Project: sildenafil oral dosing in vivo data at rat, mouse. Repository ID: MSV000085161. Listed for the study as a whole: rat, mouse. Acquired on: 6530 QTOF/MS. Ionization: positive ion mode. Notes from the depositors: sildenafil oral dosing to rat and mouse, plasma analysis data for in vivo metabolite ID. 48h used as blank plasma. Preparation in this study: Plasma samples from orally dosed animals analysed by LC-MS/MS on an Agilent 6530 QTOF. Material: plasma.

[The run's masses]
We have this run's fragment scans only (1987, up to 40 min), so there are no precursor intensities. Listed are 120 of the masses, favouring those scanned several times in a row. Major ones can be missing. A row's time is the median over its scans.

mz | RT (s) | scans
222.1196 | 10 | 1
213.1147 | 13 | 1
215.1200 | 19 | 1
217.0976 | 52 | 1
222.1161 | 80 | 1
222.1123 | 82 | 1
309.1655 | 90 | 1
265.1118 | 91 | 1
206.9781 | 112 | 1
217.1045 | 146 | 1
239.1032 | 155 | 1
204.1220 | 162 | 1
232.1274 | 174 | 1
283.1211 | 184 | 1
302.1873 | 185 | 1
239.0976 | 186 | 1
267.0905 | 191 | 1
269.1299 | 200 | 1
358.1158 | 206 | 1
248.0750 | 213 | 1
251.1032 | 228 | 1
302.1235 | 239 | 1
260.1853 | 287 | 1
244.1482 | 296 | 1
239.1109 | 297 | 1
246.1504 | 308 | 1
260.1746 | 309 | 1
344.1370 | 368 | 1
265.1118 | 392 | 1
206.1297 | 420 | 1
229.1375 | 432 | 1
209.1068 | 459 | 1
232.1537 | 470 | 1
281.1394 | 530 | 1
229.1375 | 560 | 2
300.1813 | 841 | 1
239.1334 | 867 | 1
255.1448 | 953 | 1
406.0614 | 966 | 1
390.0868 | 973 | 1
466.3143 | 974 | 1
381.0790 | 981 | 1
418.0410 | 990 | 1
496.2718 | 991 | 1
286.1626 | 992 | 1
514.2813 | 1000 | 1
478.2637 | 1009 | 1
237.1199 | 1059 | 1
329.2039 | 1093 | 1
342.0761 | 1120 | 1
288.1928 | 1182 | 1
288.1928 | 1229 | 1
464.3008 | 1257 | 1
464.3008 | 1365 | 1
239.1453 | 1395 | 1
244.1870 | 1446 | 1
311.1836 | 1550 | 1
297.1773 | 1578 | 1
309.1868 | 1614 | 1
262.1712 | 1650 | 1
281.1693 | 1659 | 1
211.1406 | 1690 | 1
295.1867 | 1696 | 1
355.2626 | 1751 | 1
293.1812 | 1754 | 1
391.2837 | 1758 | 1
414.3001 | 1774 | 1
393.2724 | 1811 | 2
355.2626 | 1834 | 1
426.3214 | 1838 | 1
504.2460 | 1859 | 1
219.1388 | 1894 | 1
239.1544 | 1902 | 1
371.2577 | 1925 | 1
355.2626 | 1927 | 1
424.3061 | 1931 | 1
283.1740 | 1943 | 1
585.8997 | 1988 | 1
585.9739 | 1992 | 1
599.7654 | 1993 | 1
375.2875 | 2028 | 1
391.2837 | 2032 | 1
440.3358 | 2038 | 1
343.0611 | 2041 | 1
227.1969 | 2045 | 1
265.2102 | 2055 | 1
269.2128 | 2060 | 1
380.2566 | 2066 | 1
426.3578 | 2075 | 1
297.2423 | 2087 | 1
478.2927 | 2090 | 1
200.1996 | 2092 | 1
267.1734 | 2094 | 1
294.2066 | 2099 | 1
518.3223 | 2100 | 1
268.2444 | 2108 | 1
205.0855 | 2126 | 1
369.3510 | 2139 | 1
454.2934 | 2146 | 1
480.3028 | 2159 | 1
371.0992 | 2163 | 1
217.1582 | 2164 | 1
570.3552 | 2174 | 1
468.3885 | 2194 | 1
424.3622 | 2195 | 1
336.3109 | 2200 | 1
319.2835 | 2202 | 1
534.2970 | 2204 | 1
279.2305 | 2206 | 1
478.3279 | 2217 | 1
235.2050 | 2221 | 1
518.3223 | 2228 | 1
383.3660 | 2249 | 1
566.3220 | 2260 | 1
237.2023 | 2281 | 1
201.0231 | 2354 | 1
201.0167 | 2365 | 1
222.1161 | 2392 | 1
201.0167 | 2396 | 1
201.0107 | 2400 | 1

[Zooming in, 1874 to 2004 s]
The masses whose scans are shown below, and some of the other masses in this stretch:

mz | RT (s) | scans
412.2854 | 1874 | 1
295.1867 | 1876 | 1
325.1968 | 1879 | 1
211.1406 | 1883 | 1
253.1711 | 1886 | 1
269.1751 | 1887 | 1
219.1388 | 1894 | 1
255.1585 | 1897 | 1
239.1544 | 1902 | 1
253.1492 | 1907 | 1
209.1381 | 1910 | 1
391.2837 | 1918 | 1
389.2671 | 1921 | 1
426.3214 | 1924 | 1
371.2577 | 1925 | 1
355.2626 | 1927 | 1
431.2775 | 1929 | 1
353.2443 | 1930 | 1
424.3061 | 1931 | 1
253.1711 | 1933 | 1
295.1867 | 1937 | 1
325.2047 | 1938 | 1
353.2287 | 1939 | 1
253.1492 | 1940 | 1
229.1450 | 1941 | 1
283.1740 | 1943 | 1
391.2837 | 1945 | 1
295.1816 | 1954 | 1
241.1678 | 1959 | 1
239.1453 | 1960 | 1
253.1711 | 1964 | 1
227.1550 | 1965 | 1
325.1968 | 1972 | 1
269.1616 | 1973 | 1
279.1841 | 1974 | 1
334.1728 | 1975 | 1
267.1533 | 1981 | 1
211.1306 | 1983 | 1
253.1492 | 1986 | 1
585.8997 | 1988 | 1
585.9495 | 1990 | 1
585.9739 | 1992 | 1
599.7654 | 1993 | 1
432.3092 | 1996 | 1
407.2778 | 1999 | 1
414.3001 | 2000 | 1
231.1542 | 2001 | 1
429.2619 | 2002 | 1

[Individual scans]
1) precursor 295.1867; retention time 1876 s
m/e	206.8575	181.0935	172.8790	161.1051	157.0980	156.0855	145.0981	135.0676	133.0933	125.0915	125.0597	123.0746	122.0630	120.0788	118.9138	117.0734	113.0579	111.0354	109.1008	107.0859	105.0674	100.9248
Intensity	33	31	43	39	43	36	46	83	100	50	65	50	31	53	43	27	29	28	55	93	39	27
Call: Fragments with one fitting formula: 109.1008 C8H13+.

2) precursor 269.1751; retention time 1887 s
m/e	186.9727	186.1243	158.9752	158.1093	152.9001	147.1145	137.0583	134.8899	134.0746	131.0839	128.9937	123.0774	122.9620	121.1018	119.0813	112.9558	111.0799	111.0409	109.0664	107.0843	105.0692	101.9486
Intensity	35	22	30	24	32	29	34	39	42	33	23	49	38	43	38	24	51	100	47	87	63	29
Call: Best ion formula, uncertain: C15H25O4+. Some main peaks are unassigned, so the spectrum may be mixed.

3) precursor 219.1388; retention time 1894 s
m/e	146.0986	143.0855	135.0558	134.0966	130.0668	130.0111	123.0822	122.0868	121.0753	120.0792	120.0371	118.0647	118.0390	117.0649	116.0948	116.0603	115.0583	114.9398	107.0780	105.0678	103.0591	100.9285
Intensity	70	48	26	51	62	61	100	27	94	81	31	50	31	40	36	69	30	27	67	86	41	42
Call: Fragments with one fitting formula: 143.0855 C11H11+.

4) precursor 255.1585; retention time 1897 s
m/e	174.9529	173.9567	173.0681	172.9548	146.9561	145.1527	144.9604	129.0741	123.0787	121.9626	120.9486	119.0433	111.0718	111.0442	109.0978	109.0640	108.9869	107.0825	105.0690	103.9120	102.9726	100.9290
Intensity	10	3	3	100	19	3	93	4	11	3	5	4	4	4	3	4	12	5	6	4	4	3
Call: Best ion formula, uncertain: C14H23O4+. This spectrum alone may not be enough to confirm it. Some main peaks are unassigned, so the spectrum may be mixed.

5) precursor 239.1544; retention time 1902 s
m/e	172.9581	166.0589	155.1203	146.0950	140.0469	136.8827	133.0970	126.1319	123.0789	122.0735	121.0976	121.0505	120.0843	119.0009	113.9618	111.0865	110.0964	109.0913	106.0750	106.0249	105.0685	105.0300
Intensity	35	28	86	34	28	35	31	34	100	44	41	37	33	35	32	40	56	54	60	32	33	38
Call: Fragments with one fitting formula: 133.0970 C5H13N2O2+.

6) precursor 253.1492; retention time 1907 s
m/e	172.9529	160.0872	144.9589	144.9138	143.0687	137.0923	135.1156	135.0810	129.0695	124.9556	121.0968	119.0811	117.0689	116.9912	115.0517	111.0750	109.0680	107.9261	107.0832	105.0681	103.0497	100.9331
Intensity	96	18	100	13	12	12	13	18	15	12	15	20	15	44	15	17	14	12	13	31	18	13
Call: Fragments with one fitting formula: 121.0968 C4H13N2O2+, 119.0811 C4H11N2O2+, 103.0497 C3H7N2O2+.

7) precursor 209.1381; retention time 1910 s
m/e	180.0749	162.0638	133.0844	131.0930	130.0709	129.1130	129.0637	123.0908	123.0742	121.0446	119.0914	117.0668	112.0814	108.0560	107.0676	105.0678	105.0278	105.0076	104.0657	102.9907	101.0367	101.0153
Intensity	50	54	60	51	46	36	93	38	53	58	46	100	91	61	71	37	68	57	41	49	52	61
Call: Fragments with one fitting formula: 129.1130 C5H13N4+.

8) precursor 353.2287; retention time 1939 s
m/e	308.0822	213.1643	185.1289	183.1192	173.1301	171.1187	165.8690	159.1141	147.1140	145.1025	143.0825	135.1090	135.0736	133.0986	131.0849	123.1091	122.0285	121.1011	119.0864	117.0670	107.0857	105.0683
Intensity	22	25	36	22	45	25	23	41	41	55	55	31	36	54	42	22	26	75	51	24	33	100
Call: Fragments with one fitting formula: 131.0849 C10H11+, 121.1011 C9H13+, 107.0857 C8H11+.

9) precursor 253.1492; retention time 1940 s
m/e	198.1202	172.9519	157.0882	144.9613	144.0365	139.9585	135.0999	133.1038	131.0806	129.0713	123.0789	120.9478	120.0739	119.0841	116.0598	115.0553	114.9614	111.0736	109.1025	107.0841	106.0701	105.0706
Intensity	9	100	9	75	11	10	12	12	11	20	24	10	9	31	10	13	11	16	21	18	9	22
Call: Fragments with one fitting formula: 131.0806 C5H11N2O2+.

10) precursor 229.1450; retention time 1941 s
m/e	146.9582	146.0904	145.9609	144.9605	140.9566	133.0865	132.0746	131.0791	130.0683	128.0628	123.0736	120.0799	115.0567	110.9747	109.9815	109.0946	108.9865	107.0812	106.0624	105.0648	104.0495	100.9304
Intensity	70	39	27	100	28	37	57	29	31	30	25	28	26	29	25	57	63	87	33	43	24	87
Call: Fragments with one fitting formula: 133.0865 C6H13O3+, 120.0799 C8H10N+, 104.0495 C7H6N+.

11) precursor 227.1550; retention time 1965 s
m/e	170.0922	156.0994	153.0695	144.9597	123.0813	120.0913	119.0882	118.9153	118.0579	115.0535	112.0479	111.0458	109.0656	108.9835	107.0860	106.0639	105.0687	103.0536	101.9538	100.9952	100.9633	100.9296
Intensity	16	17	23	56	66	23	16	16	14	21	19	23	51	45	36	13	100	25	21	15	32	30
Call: Fragments with one fitting formula: 115.0535 C9H7+, 107.0860 C8H11+, 103.0536 C8H7+.

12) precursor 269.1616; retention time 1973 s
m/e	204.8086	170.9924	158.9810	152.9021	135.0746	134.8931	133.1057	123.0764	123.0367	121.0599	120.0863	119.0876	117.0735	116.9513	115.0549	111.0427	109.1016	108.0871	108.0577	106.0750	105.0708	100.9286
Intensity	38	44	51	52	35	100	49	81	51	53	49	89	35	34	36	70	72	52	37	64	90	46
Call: Fragments with one fitting formula: 109.1016 C8H13+.

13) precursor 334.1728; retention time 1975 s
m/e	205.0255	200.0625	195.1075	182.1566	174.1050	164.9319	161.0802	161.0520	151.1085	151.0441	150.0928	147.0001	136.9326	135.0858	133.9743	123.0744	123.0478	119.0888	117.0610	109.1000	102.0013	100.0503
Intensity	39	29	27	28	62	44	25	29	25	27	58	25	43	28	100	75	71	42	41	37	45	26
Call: Fragments with one fitting formula: 109.1000 C8H13+.

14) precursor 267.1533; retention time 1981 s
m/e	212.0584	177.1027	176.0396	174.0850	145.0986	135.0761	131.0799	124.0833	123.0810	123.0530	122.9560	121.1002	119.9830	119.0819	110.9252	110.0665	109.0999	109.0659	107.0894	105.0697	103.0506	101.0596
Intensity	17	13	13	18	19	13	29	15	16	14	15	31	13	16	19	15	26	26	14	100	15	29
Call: Fragments with one fitting formula: 121.1002 C9H13+, 105.0697 C8H9+, 101.0596 C5H9O2+.

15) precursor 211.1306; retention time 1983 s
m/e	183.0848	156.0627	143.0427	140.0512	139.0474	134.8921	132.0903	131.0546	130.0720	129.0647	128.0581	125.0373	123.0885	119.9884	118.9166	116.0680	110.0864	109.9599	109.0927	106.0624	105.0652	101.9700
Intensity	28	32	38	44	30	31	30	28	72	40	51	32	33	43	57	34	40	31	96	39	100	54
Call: No confident match or formula.

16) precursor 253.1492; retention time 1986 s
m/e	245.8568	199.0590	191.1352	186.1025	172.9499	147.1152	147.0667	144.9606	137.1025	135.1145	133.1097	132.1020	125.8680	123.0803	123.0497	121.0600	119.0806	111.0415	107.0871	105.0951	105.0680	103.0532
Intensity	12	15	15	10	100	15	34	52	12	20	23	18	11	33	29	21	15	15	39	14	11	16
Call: Fragments with one fitting formula: 119.0806 C4H11N2O2+.

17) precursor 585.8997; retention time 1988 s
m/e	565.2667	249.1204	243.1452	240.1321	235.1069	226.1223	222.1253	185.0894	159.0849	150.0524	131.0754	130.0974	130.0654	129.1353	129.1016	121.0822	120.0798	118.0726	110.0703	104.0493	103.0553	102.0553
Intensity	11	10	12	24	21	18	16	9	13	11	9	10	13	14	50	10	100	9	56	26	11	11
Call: Fragments with one fitting formula: 130.0654 C9H8N+, 120.0798 C8H10N+, 110.0703 C5H8N3+, 104.0493 C7H6N+, 102.0553 C4H8NO2+.

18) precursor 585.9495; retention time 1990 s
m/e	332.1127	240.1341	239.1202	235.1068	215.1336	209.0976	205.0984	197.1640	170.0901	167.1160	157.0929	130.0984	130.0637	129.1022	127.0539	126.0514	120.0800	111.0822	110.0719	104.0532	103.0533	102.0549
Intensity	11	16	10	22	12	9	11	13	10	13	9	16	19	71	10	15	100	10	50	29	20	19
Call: Fragments with one fitting formula: 129.1022 C6H13N2O+, 127.0539 C10H7+, 120.0800 C8H10N+, 103.0533 C8H7+, 102.0549 C4H8NO2+.

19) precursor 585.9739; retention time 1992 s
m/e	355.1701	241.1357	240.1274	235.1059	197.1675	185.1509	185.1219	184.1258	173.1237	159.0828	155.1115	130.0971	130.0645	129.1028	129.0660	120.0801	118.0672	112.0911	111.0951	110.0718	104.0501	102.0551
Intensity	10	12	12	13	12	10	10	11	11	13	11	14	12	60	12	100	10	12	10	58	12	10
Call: Fragments with one fitting formula: 130.0971 C5H12N3O+, 130.0645 C9H8N+, 129.1028 C6H13N2O+, 120.0801 C8H10N+, 104.0501 C7H6N+, 102.0551 C4H8NO2+.

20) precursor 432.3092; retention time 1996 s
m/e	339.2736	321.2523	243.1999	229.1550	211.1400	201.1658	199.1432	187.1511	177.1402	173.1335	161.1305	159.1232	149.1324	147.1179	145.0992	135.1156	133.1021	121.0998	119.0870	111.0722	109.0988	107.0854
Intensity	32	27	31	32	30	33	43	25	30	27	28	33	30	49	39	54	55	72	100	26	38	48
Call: Best ion formula, uncertain: C26H42NO4+. Some main peaks are unassigned, so the spectrum may be mixed.

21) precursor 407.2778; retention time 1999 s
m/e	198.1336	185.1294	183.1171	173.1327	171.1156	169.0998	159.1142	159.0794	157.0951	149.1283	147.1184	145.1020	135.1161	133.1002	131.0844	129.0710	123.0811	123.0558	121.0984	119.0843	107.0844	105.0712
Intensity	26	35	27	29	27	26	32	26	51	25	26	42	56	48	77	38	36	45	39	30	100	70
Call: Best ion formula, uncertain: C24H39O5+.

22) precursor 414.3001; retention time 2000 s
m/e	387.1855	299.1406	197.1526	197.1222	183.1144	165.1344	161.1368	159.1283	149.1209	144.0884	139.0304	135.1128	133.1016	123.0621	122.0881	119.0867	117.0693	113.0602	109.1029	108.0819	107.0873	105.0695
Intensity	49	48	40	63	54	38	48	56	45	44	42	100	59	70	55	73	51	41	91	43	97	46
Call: Best ion formula, uncertain: C26H40NO3+. Some main peaks are unassigned, so the spectrum may be mixed.

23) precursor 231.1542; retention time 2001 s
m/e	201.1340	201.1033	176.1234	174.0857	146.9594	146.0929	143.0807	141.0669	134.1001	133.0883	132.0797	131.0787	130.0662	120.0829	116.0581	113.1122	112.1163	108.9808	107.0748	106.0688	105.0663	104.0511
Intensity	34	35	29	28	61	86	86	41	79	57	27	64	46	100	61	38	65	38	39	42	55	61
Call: Not annotated.

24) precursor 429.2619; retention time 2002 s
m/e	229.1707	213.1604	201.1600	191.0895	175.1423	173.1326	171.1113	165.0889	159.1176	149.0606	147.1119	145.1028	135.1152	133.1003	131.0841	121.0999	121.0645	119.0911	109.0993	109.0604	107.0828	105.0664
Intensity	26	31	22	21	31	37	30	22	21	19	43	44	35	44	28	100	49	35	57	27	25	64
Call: Best ion formula, uncertain: C26H37O5+. Some main peaks are unassigned, so the spectrum may be mixed.

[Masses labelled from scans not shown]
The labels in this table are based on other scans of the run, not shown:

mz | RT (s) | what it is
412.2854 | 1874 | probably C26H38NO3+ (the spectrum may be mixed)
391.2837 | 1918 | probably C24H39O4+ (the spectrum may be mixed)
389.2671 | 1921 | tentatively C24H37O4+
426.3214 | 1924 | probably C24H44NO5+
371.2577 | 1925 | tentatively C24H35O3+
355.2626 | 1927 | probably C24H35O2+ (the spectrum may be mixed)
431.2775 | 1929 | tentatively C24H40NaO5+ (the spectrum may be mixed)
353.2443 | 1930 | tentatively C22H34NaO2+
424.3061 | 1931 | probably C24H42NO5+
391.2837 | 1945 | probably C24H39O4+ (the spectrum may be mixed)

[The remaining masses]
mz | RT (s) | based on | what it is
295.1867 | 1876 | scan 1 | not assigned
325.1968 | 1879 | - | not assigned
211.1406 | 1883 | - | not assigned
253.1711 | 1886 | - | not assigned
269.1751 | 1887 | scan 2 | tentatively C15H25O4+ (the spectrum may be mixed)
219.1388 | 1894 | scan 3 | not assigned
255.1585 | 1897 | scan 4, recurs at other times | tentatively C14H23O4+ (the spectrum may be mixed) (perhaps background, or a peak's tail)
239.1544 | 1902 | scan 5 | not assigned
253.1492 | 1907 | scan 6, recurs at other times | not assigned (perhaps background, or a peak's tail)
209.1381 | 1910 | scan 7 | not assigned
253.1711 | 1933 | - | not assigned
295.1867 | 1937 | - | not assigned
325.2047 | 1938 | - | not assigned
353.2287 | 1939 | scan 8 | not assigned
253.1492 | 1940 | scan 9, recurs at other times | not assigned (perhaps background, or a peak's tail)
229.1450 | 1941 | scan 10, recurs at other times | not assigned (perhaps background, or a peak's tail)
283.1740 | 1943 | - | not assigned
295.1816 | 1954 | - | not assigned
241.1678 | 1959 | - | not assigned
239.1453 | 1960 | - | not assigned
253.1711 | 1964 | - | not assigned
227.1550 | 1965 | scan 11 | not assigned
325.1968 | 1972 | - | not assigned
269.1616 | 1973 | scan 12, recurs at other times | not assigned (perhaps background, or a peak's tail)
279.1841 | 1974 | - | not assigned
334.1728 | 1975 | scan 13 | not assigned
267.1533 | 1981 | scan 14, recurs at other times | not assigned (perhaps background, or a peak's tail)
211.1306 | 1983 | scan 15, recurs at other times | not assigned (perhaps background, or a peak's tail)
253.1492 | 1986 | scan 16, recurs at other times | not assigned (perhaps background, or a peak's tail)
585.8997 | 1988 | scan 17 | not assigned
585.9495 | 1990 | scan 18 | not assigned
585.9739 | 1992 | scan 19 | not assigned
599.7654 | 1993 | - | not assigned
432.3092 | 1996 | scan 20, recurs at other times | tentatively C26H42NO4+ (the spectrum may be mixed) (perhaps background, or a peak's tail)
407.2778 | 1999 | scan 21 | tentatively C24H39O5+
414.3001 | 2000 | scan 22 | tentatively C26H40NO3+ (the spectrum may be mixed)
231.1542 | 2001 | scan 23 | not assigned
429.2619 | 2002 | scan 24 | tentatively C26H37O5+ (the spectrum may be mixed)